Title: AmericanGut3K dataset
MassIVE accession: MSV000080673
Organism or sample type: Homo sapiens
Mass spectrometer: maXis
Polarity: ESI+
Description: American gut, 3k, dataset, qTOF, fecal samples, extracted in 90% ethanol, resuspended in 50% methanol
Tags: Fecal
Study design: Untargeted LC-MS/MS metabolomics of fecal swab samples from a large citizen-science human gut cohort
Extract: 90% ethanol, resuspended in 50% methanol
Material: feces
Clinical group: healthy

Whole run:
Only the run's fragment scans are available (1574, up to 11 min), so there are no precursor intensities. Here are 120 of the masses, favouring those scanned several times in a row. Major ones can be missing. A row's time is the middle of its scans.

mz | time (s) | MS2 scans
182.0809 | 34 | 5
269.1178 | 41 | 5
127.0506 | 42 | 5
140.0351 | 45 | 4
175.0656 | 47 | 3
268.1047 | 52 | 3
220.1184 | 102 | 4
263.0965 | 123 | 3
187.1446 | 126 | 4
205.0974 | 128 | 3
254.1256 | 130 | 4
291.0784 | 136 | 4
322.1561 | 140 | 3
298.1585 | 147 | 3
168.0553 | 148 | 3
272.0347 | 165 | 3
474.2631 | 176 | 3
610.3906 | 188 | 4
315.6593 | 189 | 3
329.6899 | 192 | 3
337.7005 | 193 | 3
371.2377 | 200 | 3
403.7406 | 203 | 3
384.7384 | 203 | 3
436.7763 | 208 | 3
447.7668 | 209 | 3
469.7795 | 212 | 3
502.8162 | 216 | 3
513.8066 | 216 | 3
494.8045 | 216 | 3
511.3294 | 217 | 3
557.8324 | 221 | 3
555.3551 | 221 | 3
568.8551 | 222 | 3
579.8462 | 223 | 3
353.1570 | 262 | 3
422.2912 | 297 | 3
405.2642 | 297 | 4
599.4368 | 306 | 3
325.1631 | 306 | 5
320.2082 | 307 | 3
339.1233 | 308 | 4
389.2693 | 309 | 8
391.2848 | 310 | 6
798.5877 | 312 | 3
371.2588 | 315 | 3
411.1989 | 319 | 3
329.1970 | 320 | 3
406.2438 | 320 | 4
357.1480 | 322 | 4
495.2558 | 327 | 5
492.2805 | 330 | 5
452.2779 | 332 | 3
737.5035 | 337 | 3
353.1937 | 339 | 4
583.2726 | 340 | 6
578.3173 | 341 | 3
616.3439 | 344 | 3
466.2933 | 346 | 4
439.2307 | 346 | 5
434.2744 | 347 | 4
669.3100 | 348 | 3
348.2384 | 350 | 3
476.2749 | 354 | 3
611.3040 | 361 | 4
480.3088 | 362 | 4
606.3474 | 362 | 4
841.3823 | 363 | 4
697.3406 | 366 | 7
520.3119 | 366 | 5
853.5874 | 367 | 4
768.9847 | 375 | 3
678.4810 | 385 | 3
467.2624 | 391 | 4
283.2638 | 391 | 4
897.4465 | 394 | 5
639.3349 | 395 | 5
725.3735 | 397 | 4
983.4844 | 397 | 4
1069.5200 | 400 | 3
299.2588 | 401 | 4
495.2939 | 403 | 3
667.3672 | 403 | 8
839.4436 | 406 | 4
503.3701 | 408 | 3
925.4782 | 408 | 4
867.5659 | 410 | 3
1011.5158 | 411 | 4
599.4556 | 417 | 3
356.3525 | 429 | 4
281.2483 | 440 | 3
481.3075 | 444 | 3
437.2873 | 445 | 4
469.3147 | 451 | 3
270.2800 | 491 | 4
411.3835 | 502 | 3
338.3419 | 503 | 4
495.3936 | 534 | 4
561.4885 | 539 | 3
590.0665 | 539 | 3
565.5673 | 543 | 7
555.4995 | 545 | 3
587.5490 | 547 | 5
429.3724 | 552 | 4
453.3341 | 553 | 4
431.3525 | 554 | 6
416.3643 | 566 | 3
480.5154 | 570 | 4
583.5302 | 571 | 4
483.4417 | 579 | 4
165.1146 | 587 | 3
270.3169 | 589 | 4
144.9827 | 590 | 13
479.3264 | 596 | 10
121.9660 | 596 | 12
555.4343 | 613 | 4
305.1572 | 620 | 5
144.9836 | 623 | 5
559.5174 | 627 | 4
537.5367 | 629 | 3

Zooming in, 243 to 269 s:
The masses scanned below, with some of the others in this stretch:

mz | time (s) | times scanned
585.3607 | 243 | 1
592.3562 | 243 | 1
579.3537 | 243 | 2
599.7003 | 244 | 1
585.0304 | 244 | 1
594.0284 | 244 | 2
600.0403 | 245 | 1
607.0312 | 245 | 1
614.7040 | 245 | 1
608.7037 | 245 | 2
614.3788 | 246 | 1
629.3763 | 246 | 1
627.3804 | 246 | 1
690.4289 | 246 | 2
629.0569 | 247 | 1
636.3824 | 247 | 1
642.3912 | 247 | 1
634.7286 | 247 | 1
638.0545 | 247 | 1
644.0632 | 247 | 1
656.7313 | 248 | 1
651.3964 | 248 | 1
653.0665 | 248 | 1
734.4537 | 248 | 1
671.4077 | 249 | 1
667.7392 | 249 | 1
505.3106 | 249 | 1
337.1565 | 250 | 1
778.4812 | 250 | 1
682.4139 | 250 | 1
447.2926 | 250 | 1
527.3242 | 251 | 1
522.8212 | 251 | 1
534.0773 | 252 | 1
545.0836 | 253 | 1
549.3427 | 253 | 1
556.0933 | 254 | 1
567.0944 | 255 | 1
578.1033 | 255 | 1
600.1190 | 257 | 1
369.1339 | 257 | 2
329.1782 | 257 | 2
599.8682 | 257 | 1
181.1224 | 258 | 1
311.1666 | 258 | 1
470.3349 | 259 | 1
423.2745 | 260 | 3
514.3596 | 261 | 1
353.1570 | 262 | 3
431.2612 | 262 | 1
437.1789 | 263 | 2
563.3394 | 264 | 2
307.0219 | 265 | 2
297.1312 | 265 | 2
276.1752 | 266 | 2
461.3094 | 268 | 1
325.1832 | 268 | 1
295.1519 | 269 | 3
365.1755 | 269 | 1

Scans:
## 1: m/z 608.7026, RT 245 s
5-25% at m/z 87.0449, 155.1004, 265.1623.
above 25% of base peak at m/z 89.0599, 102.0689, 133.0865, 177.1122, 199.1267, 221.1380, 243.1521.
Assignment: Low-mass fragments fit 89.0599 C4H9O2+. Commonly read as 89.0599 (polyethylene glycol unit), though other structures fit. No formula scored well. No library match.

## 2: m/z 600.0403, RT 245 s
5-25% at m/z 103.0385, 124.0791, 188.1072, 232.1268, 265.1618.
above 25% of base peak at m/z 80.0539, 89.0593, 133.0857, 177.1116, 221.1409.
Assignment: Low-mass fragments fit 103.0385 C4H7O3+, 89.0593 C4H9O2+. Commonly read as 89.0593 (polyethylene glycol unit), though other structures fit. No formula scored well. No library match.

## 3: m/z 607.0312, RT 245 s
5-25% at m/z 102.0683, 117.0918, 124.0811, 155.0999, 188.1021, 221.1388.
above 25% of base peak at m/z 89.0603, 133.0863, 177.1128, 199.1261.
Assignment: Low-mass fragments fit 117.0918 C6H13O2+, 89.0603 C4H9O2+. Commonly read as 89.0603 (polyethylene glycol unit), though other structures fit. No formula scored well. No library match.

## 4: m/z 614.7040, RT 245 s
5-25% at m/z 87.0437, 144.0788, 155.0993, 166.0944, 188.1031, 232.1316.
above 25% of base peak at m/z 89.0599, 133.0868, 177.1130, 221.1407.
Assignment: Low-mass fragments fit 89.0599 C4H9O2+, 87.0437 C4H7O2+. Commonly read as 89.0599 (polyethylene glycol unit), though other structures fit. No formula scored well. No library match.

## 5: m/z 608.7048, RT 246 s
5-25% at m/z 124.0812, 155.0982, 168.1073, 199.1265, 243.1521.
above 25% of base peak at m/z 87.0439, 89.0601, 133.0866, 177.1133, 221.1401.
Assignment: Low-mass fragments fit 89.0601 C4H9O2+, 87.0439 C4H7O2+. Commonly read as 89.0601 (polyethylene glycol unit), though other structures fit. No formula scored well. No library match.

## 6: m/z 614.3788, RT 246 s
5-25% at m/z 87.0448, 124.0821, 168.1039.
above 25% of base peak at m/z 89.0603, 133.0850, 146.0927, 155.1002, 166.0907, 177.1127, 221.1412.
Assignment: Best ion formula, uncertain: C32H57NO8P+. This scan alone may not settle the call.
Annotated peaks:
- 87.0448 = C4H7O2+

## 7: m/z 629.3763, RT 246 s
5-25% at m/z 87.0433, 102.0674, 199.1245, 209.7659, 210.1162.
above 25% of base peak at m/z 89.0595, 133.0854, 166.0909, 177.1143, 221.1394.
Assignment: Best ion formula, uncertain: C29H57O14+.

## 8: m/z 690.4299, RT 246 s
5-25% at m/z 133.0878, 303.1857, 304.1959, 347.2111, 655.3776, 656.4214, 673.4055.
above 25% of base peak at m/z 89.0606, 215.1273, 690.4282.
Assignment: Best ion formula, uncertain: C31H64NO15+. This scan alone may not settle the call.

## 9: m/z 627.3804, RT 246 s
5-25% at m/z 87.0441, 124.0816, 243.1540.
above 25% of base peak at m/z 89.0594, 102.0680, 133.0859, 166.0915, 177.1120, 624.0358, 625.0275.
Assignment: Low-mass fragments fit 89.0594 C4H9O2+, 87.0441 C4H7O2+. Commonly read as 89.0594 (polyethylene glycol unit), though other structures fit. No formula scored well. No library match.

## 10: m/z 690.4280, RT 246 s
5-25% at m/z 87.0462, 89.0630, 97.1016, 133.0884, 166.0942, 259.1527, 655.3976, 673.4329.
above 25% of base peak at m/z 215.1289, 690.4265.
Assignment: The ion is C31H64NO15+. This scan alone may not settle the call.
Annotated peaks:
- 97.1016 = C7H13+
- 215.1289 = C14H17NO+•
- 259.1527 = C13H23O5+
- 690.4265 = C31H64NO15+ precursor

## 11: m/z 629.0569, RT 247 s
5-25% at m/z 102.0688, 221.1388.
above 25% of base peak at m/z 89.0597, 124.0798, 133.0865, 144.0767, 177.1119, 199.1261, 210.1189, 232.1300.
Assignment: Low-mass fragments fit 89.0597 C4H9O2+. Commonly read as 89.0597 (polyethylene glycol unit), though other structures fit. No formula scored well. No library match.

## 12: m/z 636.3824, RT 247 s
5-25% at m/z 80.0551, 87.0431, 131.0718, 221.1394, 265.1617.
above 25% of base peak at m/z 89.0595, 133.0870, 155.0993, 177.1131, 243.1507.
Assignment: Best ion formula, uncertain: C27H58NO15+. The call may need more than this one scan.

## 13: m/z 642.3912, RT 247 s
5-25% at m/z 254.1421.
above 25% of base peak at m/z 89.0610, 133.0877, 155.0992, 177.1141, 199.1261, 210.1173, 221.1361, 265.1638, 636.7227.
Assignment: No formula scored well. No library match.

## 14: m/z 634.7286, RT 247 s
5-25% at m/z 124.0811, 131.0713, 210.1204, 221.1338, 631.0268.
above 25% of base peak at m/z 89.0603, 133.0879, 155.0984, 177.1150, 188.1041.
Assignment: Low-mass fragments fit 89.0603 C4H9O2+. Commonly read as 89.0603 (polyethylene glycol unit), though other structures fit. No formula scored well. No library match.

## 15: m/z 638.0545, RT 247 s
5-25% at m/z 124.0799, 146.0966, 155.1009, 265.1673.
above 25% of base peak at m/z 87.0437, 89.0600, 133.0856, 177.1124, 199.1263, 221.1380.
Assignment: Low-mass fragments fit 146.0966 C10H12N+, 89.0600 C4H9O2+, 87.0437 C4H7O2+. Commonly read as 89.0600 (polyethylene glycol unit), though other structures fit. No formula scored well. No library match.

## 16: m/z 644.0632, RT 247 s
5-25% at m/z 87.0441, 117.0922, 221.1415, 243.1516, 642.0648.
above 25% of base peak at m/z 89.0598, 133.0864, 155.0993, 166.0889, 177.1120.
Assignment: Low-mass fragments fit 89.0598 C4H9O2+, 87.0441 C4H7O2+. Commonly read as 89.0598 (polyethylene glycol unit), though other structures fit. No formula scored well. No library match.

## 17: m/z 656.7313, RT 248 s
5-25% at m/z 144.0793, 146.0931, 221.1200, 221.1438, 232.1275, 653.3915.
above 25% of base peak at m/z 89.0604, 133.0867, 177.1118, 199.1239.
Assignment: Low-mass fragments fit 89.0604 C4H9O2+. Commonly read as 89.0604 (polyethylene glycol unit), though other structures fit. No formula scored well. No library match.

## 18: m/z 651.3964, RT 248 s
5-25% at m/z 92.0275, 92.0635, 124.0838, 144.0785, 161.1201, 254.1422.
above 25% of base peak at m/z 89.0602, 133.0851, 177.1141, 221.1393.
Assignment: Low-mass fragments fit 89.0602 C4H9O2+. Commonly read as 89.0602 (polyethylene glycol unit), though other structures fit. No formula scored well. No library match.

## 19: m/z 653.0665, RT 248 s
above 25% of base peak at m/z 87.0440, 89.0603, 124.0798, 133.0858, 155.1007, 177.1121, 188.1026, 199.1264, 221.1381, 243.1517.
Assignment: Low-mass fragments fit 89.0603 C4H9O2+, 87.0440 C4H7O2+. Commonly read as 89.0603 (polyethylene glycol unit), though other structures fit. No formula scored well. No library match.

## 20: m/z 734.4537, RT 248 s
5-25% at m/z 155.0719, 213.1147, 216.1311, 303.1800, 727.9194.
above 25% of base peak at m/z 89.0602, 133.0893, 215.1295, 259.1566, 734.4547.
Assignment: The ion is C33H68NO16+. This scan alone may not settle the call.
Annotated peaks:
- 89.0602 = C4H9O2+
- 155.0719 = C11H9N+•
- 213.1147 = C14H15NO+•
- 215.1295 = C14H17NO+•
- 259.1566 = C16H21NO2+•
- 303.1800 = C15H27O6+
- 734.4547 = C33H68NO16+ precursor

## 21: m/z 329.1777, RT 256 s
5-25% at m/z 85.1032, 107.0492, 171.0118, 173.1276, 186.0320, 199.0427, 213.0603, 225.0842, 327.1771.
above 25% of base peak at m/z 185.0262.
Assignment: Best ion formula, uncertain: C17H29O4S+.
Annotated peaks:
- 107.0492 = C7H7O+
- 185.0262 = C8H9O3S+
- 199.0427 = C9H11O3S+

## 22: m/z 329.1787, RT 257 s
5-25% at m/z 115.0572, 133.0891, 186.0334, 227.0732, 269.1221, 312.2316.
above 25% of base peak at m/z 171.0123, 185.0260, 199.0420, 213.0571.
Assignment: Best ion formula, uncertain: C17H29O4S+.
Annotated peaks:
- 115.0572 = C6H11S+
- 185.0260 = C8H9O3S+
- 186.0334 = C8H10O3S+•
- 199.0420 = C9H11O3S+
- 213.0571 = C10H13O3S+
- 227.0732 = C11H15O3S+

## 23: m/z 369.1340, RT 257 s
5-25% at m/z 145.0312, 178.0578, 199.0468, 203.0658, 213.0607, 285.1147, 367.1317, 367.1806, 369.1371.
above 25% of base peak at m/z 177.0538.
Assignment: C21H21O6+; most likely C21H20O6 as [M+H]+. No structure assigned.
Ranked candidates for C21H20O6 [M+H]+:
- curcumin, COc1cc(C=CC(=O)CC(=O)C=Cc2ccc(O)c(OC)c2)ccc1O (7%)
- COc1ccc(C=CC(=O)C=C(O)C=Cc2ccc(OC)c(O)c2)cc1O (5%)
- COc1ccc(C=CC(=O)CC(=O)C=Cc2cccc(O)c2OC)cc1O (5%)
- 1,7-bis(3-hydroxy-4-methoxyphenyl)hepta-1,6-diene-3,5-dione, COc1ccc(C=CC(=O)CC(=O)C=Cc2ccc(OC)c(O)c2)cc1O (4%)
- COc1cc(C=CC(=O)CC(=O)C=Cc2cc(O)ccc2OC)ccc1O (4%)
- something else (75%)
Annotated peaks:
- 177.0538 = C10H9O3+

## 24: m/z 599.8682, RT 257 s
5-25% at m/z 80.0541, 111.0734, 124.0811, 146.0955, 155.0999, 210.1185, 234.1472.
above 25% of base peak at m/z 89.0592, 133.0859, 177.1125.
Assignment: Low-mass fragments fit 146.0955 C10H12N+, 89.0592 C4H9O2+. Commonly read as 89.0592 (polyethylene glycol unit), though other structures fit. No formula scored well. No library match.

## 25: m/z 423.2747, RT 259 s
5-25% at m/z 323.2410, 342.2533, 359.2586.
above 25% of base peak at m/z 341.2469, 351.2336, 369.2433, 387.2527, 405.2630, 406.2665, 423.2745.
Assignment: The ion is C24H39O6+.
Annotated peaks:
- 323.2410 = C16H35O6+
- 341.2469 = C23H33O2+
- 342.2533 = C23H34O2+•
- 359.2586 = C23H35O3+ loss of CH2O2 + H2O
- 369.2433 = C24H33O3+ loss of 3 H2O
- 387.2527 = C24H35O4+ loss of 2 H2O
- 405.2630 = C24H37O5+ loss of H2O
- 423.2745 = C24H39O6+ precursor

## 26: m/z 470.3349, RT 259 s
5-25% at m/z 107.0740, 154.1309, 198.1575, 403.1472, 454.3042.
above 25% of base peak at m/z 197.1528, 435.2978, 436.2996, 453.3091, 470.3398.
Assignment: Mass differences fit NH3 to 453.3091, H2O + NH3 to 435.2978. Ranked ion formulas (unconfirmed): C26H45N3NaO3+, score 0.36. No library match.

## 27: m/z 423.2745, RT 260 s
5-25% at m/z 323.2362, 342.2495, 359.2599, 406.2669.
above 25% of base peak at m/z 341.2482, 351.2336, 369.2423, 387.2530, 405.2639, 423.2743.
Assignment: The ion is C24H39O6+. Class: Steroids and steroid derivatives.
Annotated peaks:
- 323.2362 = C23H31O+
- 341.2482 = C23H33O2+
- 369.2423 = C24H33O3+ loss of 3 H2O
- 387.2530 = C24H35O4+ loss of 2 H2O
- 405.2639 = C24H37O5+ loss of H2O
- 423.2743 = C24H39O6+ precursor

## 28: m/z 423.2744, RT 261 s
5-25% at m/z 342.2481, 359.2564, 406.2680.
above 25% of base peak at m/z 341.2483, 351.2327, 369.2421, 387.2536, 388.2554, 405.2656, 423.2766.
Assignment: C24H39O6+; most likely C24H38O6 as [M+H]+. No structure assigned.
Annotated peaks:
- 341.2483 = C23H33O2+
- 351.2327 = C24H31O2+
- 359.2564 = C23H35O3+ loss of CH2O2 + H2O
- 369.2421 = C24H33O3+ loss of 3 H2O
- 387.2536 = C24H35O4+ loss of 2 H2O
- 423.2766 = C24H39O6+ precursor

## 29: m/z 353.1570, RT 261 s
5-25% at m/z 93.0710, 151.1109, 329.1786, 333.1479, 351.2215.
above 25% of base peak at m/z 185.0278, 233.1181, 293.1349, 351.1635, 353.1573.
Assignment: Best ion formula, uncertain: C16H26NaO7+.

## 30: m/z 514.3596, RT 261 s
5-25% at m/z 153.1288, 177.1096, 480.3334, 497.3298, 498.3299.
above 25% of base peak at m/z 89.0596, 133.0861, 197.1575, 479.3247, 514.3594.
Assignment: Best ion formula, uncertain: C24H52NO10+. This scan alone may not settle the call.

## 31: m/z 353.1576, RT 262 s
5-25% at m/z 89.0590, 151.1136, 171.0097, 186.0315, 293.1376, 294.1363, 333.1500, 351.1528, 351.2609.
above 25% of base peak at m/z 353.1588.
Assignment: Best ion formula, uncertain: C16H26NaO7+. This scan alone may not settle the call.

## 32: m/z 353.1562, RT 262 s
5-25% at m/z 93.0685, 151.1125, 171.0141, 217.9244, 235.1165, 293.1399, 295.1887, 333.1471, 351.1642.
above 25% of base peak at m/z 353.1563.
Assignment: Best ion formula, uncertain: C16H26NaO7+.

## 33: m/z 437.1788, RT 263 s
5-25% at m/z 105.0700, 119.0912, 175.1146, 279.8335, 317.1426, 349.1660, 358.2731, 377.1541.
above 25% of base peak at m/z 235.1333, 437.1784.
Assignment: Best ion formula, uncertain: C20H30NaO9+. This scan alone may not settle the call.

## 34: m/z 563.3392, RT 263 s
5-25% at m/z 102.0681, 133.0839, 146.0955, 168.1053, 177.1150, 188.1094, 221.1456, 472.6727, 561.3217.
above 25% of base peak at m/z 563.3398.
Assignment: Best ion formula, uncertain: C26H52NaO11+. The call may need more than this one scan.

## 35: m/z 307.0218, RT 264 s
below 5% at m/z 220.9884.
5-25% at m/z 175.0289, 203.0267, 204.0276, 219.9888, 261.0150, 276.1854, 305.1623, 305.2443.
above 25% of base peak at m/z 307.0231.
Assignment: Mass differences fit CH2O2 to 261.0150. No formula scored well. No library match.

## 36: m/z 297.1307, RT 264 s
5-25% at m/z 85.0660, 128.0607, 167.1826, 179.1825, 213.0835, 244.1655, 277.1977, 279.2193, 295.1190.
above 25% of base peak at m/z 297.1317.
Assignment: Best ion formula, uncertain: C13H22NaO6+. This scan alone may not settle the call.

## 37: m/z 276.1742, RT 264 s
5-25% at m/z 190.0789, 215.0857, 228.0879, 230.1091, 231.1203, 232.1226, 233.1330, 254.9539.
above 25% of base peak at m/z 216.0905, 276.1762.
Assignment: C20H22N+; most likely C20H21N as [M+H]+. No structure assigned.

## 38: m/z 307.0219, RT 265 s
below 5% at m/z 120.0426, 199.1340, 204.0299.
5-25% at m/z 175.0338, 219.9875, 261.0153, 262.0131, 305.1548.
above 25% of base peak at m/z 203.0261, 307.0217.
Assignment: C13H11N2O3S2+; most likely C13H10N2O3S2 as [M+H]+. No structure assigned. This scan alone may not settle the call.
Ranked candidates for C13H10N2O3S2 [M+H]+:
- O=C(O)C1CSC(c2csc(-c3ccccc3O)n2)=N1 (39%)
- C=COc1ccc2nc(C3=NC(C(=O)O)CS3)sc2c1 (4%)
- something else (57%)
Annotated peaks:
- 203.0261 = C10H7N2OS+
- 219.9875 = C10H6NOS2+ loss of C3H5NO2
- 261.0153 = C12H9N2OS2+ loss of CH2O2
- 307.0217 = C13H11N2O3S2+ precursor

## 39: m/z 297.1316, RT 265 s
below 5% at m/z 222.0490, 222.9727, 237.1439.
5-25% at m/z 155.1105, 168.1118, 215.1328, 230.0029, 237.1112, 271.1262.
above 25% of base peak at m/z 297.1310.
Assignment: Best ion formula, uncertain: C13H22NaO6+. This scan alone may not settle the call.

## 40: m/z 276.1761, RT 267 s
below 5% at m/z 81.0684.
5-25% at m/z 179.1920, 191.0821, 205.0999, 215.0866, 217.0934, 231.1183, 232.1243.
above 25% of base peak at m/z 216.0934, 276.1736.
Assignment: Tentatively cyclobenzaprine, CN(C)CCC=C1c2ccccc2C=Cc2ccccc21 (C20H21N, [M+H]+).

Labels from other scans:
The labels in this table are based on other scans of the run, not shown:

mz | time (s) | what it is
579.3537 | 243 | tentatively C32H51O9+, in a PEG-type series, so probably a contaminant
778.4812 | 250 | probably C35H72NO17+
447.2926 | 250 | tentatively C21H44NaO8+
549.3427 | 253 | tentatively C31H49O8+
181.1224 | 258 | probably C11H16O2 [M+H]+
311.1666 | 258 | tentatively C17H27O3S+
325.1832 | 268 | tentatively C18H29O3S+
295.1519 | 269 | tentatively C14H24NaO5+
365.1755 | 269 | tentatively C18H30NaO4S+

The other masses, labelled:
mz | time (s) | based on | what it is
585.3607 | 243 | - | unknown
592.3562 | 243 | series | likely an ethoxylated polymer, in a series 44.026 Da apart in neutral mass
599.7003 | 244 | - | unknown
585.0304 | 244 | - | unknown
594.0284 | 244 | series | likely an ethoxylated polymer, in a series 44.026 Da apart in neutral mass
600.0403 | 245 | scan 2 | unknown
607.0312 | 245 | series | likely an ethoxylated polymer, in a series 44.026 Da apart in neutral mass
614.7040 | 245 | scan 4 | unknown
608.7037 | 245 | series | likely an ethoxylated polymer, in a series 44.026 Da apart in neutral mass
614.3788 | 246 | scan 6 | tentatively C32H57NO8P+
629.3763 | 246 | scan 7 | tentatively C29H57O14+
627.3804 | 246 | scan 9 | unknown
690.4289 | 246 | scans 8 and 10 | tentatively C31H64NO15+
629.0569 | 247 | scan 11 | unknown
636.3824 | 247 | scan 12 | tentatively C27H58NO15+
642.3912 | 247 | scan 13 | unknown
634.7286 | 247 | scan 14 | unknown
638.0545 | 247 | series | likely an ethoxylated polymer, in a series 44.026 Da apart in neutral mass
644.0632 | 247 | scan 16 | unknown
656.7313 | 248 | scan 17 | unknown
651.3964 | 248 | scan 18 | unknown
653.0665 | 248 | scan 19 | unknown
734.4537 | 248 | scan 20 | probably C33H68NO16+
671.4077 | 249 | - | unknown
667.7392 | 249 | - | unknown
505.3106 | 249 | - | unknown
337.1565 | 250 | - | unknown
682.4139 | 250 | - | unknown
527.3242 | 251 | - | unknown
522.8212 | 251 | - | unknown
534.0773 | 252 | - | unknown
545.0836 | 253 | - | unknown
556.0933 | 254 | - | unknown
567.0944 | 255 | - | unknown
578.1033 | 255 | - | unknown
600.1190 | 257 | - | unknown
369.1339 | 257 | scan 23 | probably C21H20O6 [M+H]+
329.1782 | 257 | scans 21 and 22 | tentatively C17H29O4S+
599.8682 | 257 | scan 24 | unknown
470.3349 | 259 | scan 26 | unknown
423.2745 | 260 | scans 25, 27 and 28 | probably C24H38O6 [M+H]+
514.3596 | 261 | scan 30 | tentatively C24H52NO10+
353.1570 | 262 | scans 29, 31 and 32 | tentatively C16H26NaO7+
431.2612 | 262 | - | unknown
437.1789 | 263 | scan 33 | tentatively C20H30NaO9+
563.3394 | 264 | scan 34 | tentatively C26H52NaO11+
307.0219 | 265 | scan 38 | probably C13H10N2O3S2 [M+H]+
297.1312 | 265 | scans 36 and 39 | tentatively C13H22NaO6+
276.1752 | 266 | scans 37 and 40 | tentatively cyclobenzaprine, C20H21N [M+H]+
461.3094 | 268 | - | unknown